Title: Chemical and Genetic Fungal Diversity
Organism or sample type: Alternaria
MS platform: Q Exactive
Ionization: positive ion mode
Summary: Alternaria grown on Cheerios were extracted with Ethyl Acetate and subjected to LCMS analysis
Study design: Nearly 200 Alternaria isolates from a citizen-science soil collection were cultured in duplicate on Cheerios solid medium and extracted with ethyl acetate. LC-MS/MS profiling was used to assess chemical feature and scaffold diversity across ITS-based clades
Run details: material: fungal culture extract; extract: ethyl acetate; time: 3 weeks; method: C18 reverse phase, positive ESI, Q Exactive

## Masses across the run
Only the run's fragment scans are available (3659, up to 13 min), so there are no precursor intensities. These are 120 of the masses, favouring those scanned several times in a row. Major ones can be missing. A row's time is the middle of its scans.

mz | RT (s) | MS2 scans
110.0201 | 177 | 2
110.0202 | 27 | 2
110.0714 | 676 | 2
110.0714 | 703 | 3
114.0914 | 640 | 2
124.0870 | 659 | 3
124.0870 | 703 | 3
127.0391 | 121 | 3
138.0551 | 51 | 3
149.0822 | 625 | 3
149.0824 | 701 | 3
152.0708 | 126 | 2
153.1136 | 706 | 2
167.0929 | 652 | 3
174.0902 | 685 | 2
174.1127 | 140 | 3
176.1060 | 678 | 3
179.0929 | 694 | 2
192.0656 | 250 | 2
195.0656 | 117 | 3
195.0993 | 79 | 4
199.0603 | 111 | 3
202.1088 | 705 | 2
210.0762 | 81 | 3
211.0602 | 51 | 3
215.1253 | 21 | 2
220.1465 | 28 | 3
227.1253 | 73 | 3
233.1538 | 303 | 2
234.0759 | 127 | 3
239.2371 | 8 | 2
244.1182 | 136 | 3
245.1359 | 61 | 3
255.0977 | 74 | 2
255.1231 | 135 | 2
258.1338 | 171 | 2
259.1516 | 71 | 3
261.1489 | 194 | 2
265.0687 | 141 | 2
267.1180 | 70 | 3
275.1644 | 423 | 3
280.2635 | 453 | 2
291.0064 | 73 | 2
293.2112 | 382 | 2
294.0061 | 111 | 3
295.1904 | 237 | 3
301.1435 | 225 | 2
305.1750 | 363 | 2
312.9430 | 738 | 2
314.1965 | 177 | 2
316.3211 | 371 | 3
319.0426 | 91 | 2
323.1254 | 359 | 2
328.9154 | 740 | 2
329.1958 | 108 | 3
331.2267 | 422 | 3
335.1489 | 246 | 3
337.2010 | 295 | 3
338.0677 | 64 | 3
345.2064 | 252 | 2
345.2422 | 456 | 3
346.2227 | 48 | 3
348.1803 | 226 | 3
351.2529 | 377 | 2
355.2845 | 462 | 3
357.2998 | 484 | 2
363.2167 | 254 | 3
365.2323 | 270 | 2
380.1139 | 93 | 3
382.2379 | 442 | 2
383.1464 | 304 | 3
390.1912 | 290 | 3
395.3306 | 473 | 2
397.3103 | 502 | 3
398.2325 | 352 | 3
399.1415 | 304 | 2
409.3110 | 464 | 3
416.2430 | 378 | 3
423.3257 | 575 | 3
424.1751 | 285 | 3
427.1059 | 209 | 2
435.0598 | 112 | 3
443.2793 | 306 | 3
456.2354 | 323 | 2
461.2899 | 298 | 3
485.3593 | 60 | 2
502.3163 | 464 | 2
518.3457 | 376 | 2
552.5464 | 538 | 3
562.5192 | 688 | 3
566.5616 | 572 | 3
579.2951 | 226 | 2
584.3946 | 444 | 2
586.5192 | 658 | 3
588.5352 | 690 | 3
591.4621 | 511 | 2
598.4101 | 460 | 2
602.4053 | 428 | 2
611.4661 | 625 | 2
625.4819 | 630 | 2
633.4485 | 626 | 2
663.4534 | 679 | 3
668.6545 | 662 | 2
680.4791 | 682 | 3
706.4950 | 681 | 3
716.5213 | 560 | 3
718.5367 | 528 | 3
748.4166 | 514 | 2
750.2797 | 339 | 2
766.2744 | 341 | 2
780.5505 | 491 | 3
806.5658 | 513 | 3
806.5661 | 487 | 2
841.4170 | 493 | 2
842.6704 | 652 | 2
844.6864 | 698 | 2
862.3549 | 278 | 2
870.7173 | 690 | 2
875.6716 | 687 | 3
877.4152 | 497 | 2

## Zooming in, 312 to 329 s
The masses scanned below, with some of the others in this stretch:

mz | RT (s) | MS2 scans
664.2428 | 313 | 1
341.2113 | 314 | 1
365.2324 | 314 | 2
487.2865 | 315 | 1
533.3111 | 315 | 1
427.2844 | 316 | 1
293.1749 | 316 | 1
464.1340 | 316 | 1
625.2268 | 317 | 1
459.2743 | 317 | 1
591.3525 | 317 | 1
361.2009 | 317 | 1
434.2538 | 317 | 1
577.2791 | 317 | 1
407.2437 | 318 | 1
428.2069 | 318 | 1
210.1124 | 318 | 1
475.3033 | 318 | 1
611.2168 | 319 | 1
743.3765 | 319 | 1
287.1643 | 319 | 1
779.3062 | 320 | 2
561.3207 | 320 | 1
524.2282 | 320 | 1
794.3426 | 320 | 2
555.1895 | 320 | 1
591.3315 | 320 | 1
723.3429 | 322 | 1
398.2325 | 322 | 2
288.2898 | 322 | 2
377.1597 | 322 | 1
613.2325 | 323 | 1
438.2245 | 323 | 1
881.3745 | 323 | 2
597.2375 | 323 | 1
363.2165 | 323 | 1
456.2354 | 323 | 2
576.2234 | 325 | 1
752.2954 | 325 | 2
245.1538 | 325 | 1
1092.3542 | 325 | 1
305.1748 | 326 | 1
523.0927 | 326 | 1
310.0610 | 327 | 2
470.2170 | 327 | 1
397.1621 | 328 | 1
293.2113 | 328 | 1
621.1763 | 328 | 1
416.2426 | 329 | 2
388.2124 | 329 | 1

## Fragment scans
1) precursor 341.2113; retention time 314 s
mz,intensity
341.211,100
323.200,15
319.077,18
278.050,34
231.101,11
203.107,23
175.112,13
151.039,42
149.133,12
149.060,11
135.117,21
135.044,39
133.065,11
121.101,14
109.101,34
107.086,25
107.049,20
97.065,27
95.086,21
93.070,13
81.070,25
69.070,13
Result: The ion is C22H29O3+. (p = 1.00).
Peak formulas, by exact mass:
m/z 69.070 C5H9+
m/z 81.070 C6H9+
m/z 93.070 C7H9+
m/z 95.086 C7H11+
m/z 97.065 C6H9O+
m/z 107.049 C7H7O+
m/z 107.086 C8H11+
m/z 109.101 C8H13+
m/z 121.101 C9H13+
m/z 133.065 C9H9O+
m/z 135.044 C8H7O2+
m/z 135.117 C10H15+
m/z 149.060 C9H9O2+
m/z 149.133 C11H17+
m/z 151.039 C8H7O3+
m/z 175.112 C12H15O+
m/z 203.107 C13H15O2+
m/z 231.101 C14H15O3+
m/z 323.200 C22H27O2+ (loss of H2O)
m/z 341.211 precursor

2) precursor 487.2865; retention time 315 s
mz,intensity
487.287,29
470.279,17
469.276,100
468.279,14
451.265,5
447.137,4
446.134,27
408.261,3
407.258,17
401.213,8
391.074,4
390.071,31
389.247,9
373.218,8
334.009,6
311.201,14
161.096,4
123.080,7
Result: Neutral losses: H2O to 469.276. Small ions: 123.080 C8H11O+. No formula scored well. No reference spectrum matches.

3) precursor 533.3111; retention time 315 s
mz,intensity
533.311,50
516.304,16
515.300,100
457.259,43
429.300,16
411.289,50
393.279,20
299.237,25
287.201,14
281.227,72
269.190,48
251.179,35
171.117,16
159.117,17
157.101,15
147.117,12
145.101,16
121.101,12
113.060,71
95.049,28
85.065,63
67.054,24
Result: The ion is C30H45O8+. (p = 0.99).
Peak formulas, by exact mass:
m/z 67.054 C5H7+
m/z 85.065 C5H9O+
m/z 95.049 C6H7O+
m/z 113.060 C6H9O2+
m/z 121.101 C9H13+
m/z 145.101 C11H13+
m/z 147.117 C11H15+
m/z 157.101 C12H13+
m/z 159.117 C12H15+
m/z 171.117 C13H15+
m/z 251.179 C19H23+
m/z 269.190 C19H25O+
m/z 281.227 C21H29+
m/z 287.201 C19H27O2+
m/z 299.237 C21H31O+
m/z 393.279 C27H37O2+
m/z 411.289 C27H39O3+
m/z 429.300 C27H41O4+
m/z 457.259 C27H37O6+ (loss of C3H8O2)
m/z 515.300 C30H43O7+ (loss of H2O)
m/z 533.311 precursor

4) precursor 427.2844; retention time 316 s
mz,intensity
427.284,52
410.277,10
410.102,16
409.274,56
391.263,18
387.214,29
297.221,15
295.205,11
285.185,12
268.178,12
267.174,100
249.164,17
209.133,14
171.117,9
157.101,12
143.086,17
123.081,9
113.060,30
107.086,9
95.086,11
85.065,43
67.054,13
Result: The ion is C27H39O4+. (p = 0.99). Class: Steroids and steroid derivatives.
Peak formulas, by exact mass:
m/z 67.054 C5H7+
m/z 85.065 C5H9O+
m/z 95.086 C7H11+
m/z 107.086 C8H11+
m/z 113.060 C6H9O2+
m/z 123.081 C8H11O+
m/z 143.086 C11H11+
m/z 157.101 C12H13+
m/z 171.117 C13H15+
m/z 209.133 C16H17+
m/z 249.164 C19H21+
m/z 267.174 C19H23O+
m/z 285.185 C19H25O2+
m/z 295.205 C21H27O+
m/z 297.221 C21H29O+
m/z 391.263 C27H35O2+ (loss of 2 H2O)
m/z 409.274 C27H37O3+ (loss of H2O)
m/z 427.284 precursor

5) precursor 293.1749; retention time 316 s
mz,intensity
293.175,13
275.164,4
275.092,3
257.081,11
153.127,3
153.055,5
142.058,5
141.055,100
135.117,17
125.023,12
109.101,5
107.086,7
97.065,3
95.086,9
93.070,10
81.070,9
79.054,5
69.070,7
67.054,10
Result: The ion is C17H25O4+. (p = 1.00).
Peak formulas, by exact mass:
m/z 67.054 C5H7+
m/z 69.070 C5H9+
m/z 79.054 C6H7+
m/z 81.070 C6H9+
m/z 93.070 C7H9+
m/z 95.086 C7H11+
m/z 107.086 C8H11+
m/z 109.101 C8H13+
m/z 125.023 C6H5O3+
m/z 135.117 C10H15+
m/z 141.055 C7H9O3+
m/z 153.055 C8H9O3+
m/z 275.164 C17H23O3+ (loss of H2O)
m/z 293.175 precursor

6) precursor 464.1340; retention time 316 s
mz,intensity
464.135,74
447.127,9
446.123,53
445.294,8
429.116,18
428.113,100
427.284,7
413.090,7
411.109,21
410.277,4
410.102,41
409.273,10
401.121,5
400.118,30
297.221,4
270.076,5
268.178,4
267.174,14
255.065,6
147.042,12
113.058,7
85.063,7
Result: C25H22NO8+; most likely C25H21NO8 as [M+H]+. No structure assigned. (p = 0.99).
Peak formulas, by exact mass:
m/z 255.065 C15H11O4+
m/z 270.076 C15H12NO4+
m/z 400.118 C24H18NO5+ (loss of CH2O2 + H2O)
m/z 410.102 C25H16NO5+ (loss of 3 H2O)
m/z 411.109 C22H19O8+ (loss of C3H3N)
m/z 428.113 C25H18NO6+ (loss of 2 H2O)
m/z 446.123 C25H20NO7+ (loss of H2O)
m/z 464.135 precursor

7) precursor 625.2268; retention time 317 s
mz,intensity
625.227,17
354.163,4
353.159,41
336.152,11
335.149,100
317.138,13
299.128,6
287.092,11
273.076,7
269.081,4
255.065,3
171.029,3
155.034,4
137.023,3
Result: Tentative composition C33H37O12+. This scan alone may not settle the call. (p = 0.56).
Peak formulas, by exact mass:
m/z 269.081 C16H13O4+
m/z 273.076 C15H13O5+
m/z 287.092 C16H15O5+
m/z 299.128 C18H19O4+
m/z 317.138 C18H21O5+
m/z 335.149 C18H23O6+
m/z 353.159 C18H25O7+
m/z 625.227 precursor

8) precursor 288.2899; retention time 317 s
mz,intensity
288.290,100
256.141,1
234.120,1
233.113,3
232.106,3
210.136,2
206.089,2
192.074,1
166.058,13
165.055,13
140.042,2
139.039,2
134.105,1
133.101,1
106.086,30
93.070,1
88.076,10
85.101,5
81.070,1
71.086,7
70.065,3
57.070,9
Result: The ion is C17H38NO2+. (p = 0.91).
Peak formulas, by exact mass:
m/z 57.070 C4H9+
m/z 70.065 C4H8N+
m/z 71.086 C5H11+
m/z 81.070 C6H9+
m/z 85.101 C6H13+
m/z 88.076 C4H10NO+
m/z 93.070 C7H9+
m/z 106.086 C4H12NO2+
m/z 288.290 precursor

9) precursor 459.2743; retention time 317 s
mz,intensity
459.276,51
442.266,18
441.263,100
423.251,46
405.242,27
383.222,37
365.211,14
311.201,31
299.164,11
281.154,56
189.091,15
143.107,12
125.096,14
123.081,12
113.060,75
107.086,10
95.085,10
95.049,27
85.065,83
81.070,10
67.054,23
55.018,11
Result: The ion is C27H39O6+. (p = 1.00).
Peak formulas, by exact mass:
m/z 55.018 C3H3O+
m/z 67.054 C5H7+
m/z 81.070 C6H9+
m/z 85.065 C5H9O+
m/z 95.049 C6H7O+
m/z 95.085 C7H11+
m/z 107.086 C8H11+
m/z 113.060 C6H9O2+
m/z 123.081 C8H11O+
m/z 125.096 C8H13O+
m/z 143.107 C8H15O2+
m/z 189.091 C12H13O2+
m/z 281.154 C19H21O2+
m/z 299.164 C19H23O3+
m/z 311.201 C21H27O2+
m/z 365.211 C24H29O3+
m/z 383.222 C24H31O4+ (loss of C3H8O2)
m/z 405.242 C27H33O3+ (loss of 3 H2O)
m/z 441.263 C27H37O5+ (loss of H2O)
m/z 459.276 precursor

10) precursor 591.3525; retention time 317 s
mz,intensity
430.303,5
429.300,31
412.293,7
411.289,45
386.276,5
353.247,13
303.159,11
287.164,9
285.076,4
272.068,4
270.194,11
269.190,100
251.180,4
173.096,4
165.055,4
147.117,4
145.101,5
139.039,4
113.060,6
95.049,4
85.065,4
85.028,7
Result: C33H51O9+; most likely C33H50O9 as [M+H]+. No structure assigned. (p = 0.95). Class: Steroids and steroid derivatives.
Peak formulas, by exact mass:
m/z 85.028 C4H5O2+
m/z 95.049 C6H7O+
m/z 113.060 C6H9O2+
m/z 139.039 C7H7O3+
m/z 145.101 C11H13+
m/z 165.055 C9H9O3+
m/z 269.190 C19H25O+
m/z 287.164 C18H23O3+
m/z 303.159 C18H23O4+
m/z 353.247 C24H33O2+
m/z 411.289 C27H39O3+
m/z 429.300 C27H41O4+

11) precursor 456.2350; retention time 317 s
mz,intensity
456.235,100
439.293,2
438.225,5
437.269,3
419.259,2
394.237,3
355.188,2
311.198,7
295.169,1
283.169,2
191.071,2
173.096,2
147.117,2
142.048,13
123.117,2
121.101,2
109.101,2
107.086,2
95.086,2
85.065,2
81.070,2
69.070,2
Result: C24H35NNaO6+; most likely C24H35NO6 as [M+Na]+. No structure assigned. (p = 0.97).
Peak formulas, by exact mass:
m/z 69.070 C5H9+
m/z 81.070 C6H9+
m/z 85.065 C5H9O+
m/z 95.086 C7H11+
m/z 107.086 C8H11+
m/z 109.101 C8H13+
m/z 121.101 C9H13+
m/z 123.117 C9H15+
m/z 142.048 C4H9NNaO3+
m/z 147.117 C11H15+
m/z 173.096 C12H13O+
m/z 191.071 C11H11O3+
m/z 283.169 C19H23O2+
m/z 295.169 C20H23O2+
m/z 311.198 C19H28NaO2+
m/z 355.188 C20H28NaO4+
m/z 394.237 C23H33NNaO3+ (loss of CH2O3)
m/z 438.225 C24H33NNaO5+ (loss of H2O)
m/z 456.235 precursor

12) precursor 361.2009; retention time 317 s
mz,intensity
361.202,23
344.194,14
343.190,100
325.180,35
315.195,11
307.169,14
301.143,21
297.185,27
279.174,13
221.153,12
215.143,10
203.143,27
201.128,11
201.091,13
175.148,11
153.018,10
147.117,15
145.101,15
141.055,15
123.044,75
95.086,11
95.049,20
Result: The ion is C21H29O5+. (p = 1.00). Class: Prenol lipids.
Peak formulas, by exact mass:
m/z 95.049 C6H7O+
m/z 95.086 C7H11+
m/z 123.044 C7H7O2+
m/z 141.055 C7H9O3+
m/z 145.101 C11H13+
m/z 147.117 C11H15+
m/z 153.018 C7H5O4+
m/z 175.148 C13H19+
m/z 201.091 C13H13O2+
m/z 201.128 C14H17O+
m/z 203.143 C14H19O+
m/z 215.143 C15H19O+
m/z 221.153 C14H21O2+
m/z 279.174 C20H23O+
m/z 297.185 C20H25O2+ (loss of CH2O2 + H2O)
m/z 301.143 C18H21O4+ (loss of C3H8O)
m/z 307.169 C21H23O2+ (loss of 3 H2O)
m/z 315.195 C20H27O3+ (loss of CH2O2)
m/z 325.180 C21H25O3+ (loss of 2 H2O)
m/z 343.190 C21H27O4+ (loss of H2O)
m/z 361.202 precursor

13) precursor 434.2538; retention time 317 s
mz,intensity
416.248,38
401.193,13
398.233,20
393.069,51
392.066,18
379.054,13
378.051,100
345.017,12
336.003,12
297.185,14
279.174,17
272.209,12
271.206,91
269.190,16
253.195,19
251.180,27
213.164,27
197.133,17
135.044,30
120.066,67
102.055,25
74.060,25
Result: C24H36NO6+; most likely C24H35NO6 as [M+H]+. No structure assigned. (p = 0.80).
Peak formulas, by exact mass:
m/z 74.060 C3H8NO+
m/z 102.055 C4H8NO2+
m/z 120.066 C4H10NO3+
m/z 135.044 C8H7O2+
m/z 197.133 C15H17+
m/z 213.164 C16H21+
m/z 251.180 C19H23+
m/z 253.195 C19H25+
m/z 269.190 C19H25O+
m/z 271.206 C19H27O+
m/z 297.185 C20H25O2+
m/z 398.233 C24H32NO4+ (loss of 2 H2O)

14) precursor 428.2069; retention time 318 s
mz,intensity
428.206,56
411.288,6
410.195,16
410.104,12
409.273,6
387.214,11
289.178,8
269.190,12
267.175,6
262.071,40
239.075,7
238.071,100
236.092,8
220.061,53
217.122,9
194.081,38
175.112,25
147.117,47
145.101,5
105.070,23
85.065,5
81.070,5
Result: C24H30NO6+; most likely C24H29NO6 as [M+H]+. No structure assigned. (p = 0.84).
Peak formulas, by exact mass:
m/z 81.070 C6H9+
m/z 85.065 C5H9O+
m/z 105.070 C8H9+
m/z 145.101 C11H13+
m/z 147.117 C11H15+
m/z 175.112 C12H15O+
m/z 194.081 C10H12NO3+
m/z 217.122 C14H17O2+
m/z 220.061 C11H10NO4+
m/z 236.092 C12H14NO4+
m/z 238.071 C11H12NO5+
m/z 262.071 C13H12NO5+
m/z 267.175 C19H23O+
m/z 269.190 C19H25O+
m/z 428.206 precursor

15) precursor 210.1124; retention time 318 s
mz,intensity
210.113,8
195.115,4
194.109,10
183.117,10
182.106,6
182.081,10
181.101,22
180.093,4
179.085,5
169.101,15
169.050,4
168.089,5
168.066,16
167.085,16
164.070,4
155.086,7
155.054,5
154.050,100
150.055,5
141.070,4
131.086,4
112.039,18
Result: C11H16NO3+; most likely C11H15NO3 as [M+H]+. No structure assigned. (p = 0.86).
Peak formulas, by exact mass:
m/z 112.039 C5H6NO2+ (loss of C6H10O)
m/z 150.055 C8H8NO2+ (loss of C3H8O)
m/z 154.050 C7H8NO3+ (loss of C4H8)
m/z 168.066 C8H10NO3+ (loss of C3H6)
m/z 182.081 C9H12NO3+ (loss of C2H4)
m/z 210.113 precursor

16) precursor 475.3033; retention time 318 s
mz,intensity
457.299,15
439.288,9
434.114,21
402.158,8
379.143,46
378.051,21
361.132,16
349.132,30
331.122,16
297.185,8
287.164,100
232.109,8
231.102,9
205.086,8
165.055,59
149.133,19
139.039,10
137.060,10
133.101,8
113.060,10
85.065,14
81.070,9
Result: Small ions: 149.133 C11H17+, 139.039 C7H7O3+, 137.060 C8H9O2+, 133.101 C10H13+, 113.060 C6H9O2+, 85.065 C5H9O+, 81.070 C6H9+. No formula scored well. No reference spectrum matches.

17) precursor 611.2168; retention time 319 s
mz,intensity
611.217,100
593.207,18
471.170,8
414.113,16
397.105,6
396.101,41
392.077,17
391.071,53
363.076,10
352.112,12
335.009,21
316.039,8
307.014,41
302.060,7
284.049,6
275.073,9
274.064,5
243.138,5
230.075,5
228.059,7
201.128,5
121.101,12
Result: Neutral losses: H2O to 593.207. Small ions: 121.101 C9H13+. Tentative formulas, best first: C30H35N4O8S+, score 0.41. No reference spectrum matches.

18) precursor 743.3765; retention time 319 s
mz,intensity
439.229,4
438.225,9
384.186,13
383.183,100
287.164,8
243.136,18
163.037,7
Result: Tentative composition C42H56NaO10+. (p = 0.87). Class: Naphthopyrans.
Peak formulas, by exact mass:
m/z 163.037 C7H8NaO3+
m/z 243.136 C14H20NaO2+
m/z 287.164 C18H23O3+
m/z 383.183 C21H28NaO5+

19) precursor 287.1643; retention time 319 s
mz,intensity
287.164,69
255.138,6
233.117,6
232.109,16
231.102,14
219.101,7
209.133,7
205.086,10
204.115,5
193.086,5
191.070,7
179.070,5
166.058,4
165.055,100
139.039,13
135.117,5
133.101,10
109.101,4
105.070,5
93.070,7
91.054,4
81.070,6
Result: The ion is C18H23O3+. (p = 0.99).
Peak formulas, by exact mass:
m/z 81.070 C6H9+
m/z 93.070 C7H9+
m/z 105.070 C8H9+
m/z 133.101 C10H13+
m/z 135.117 C10H15+
m/z 139.039 C7H7O3+
m/z 165.055 C9H9O3+
m/z 179.070 C10H11O3+
m/z 191.070 C11H11O3+ (loss of C7H12)
m/z 193.086 C11H13O3+ (loss of C7H10)
m/z 205.086 C12H13O3+ (loss of C6H10)
m/z 209.133 C16H17+ (loss of C2H6O3)
m/z 219.101 C13H15O3+ (loss of C5H8)
m/z 231.102 C14H15O3+ (loss of C4H8)
m/z 232.109 C14H16O3+•
m/z 233.117 C14H17O3+ (loss of C4H6)
m/z 255.138 C17H19O2+ (loss of CH4O)
m/z 287.164 precursor

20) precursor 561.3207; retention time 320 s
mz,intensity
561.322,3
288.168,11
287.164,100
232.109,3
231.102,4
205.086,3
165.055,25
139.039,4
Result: Tentative formulas, best first: C35H45O6+, score 0.69; C27H49N2O8S+, score 0.24. Assuming C35H45O6+: assigned ions: 287.164 C18H23O3+, 165.055 C9H9O3+. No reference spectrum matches.

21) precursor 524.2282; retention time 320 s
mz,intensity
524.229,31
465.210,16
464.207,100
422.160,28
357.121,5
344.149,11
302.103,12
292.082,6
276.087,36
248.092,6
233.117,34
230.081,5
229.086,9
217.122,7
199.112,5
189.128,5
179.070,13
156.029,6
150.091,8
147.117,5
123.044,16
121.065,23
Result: C29H34NO8+; most likely C29H33NO8 as [M+H]+. No structure assigned. (p = 0.85).
Peak formulas, by exact mass:
m/z 121.065 C8H9O+
m/z 123.044 C7H7O2+
m/z 147.117 C11H15+
m/z 150.091 C9H12NO+
m/z 156.029 C6H6NO4+
m/z 179.070 C10H11O3+
m/z 189.128 C13H17O+
m/z 199.112 C14H15O+
m/z 217.122 C14H17O2+
m/z 229.086 C14H13O3+
m/z 230.081 C13H12NO3+
m/z 233.117 C14H17O3+
m/z 248.092 C13H14NO4+
m/z 276.087 C14H14NO5+
m/z 292.082 C14H14NO6+
m/z 302.103 C16H16NO5+
m/z 344.149 C19H22NO5+
m/z 422.160 C24H24NO6+
m/z 464.207 C27H30NO6+ (loss of C2H4O2)
m/z 524.229 precursor

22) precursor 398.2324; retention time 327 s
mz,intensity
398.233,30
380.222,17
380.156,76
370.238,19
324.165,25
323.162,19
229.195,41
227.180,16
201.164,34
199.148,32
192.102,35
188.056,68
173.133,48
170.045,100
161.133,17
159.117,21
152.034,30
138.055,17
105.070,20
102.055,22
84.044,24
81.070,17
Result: C24H32NO4+; most likely C24H31NO4 as [M+H]+. No structure assigned. (p = 0.95).
Peak formulas, by exact mass:
m/z 81.070 C6H9+
m/z 84.044 C4H6NO+
m/z 102.055 C4H8NO2+
m/z 105.070 C8H9+
m/z 138.055 C7H8NO2+
m/z 152.034 C7H6NO3+
m/z 159.117 C12H15+
m/z 161.133 C12H17+
m/z 170.045 C7H8NO4+
m/z 173.133 C13H17+
m/z 192.102 C11H14NO2+
m/z 199.148 C15H19+
m/z 201.164 C15H21+
m/z 227.180 C17H23+
m/z 229.195 C17H25+
m/z 370.238 C23H32NO3+ (loss of CO)
m/z 380.222 C24H30NO3+ (loss of H2O)
m/z 398.233 precursor

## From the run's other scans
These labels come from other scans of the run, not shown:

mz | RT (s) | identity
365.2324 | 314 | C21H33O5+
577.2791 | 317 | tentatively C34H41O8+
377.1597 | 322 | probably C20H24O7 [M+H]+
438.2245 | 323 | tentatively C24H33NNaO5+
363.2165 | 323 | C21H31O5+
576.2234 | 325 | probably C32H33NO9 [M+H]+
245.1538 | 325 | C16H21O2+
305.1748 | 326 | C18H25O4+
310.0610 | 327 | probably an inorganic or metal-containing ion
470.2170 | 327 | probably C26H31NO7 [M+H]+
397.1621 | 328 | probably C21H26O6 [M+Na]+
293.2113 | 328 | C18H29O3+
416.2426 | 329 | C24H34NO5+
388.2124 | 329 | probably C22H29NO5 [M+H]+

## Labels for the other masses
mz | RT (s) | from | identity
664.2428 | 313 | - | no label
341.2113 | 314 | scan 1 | C22H29O3+
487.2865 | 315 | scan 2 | no label
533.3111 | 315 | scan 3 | C30H45O8+
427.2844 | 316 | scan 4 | C27H39O4+
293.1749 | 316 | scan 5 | C17H25O4+
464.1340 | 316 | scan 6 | probably C25H21NO8 [M+H]+
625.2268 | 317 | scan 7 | tentatively C33H37O12+
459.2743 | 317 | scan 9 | C27H39O6+
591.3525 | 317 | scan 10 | probably C33H50O9 [M+H]+
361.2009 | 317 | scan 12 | C21H29O5+
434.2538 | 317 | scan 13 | probably C24H35NO6 [M+H]+
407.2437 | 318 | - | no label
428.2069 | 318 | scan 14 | probably C24H29NO6 [M+H]+
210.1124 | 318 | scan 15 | probably C11H15NO3 [M+H]+
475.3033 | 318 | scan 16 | no label
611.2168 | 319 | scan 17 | no label
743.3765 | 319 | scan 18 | tentatively C42H56NaO10+
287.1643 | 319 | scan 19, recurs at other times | C18H23O3+ (perhaps background, or a peak's tail)
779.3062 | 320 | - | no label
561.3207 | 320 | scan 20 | no label
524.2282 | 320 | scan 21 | probably C29H33NO8 [M+H]+
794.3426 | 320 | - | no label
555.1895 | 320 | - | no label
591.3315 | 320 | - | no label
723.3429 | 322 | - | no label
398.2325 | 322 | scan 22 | probably C24H31NO4 [M+H]+
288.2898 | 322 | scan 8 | C17H38NO2+
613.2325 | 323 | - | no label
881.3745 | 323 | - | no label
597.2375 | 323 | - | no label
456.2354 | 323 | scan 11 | probably C24H35NO6 [M+Na]+
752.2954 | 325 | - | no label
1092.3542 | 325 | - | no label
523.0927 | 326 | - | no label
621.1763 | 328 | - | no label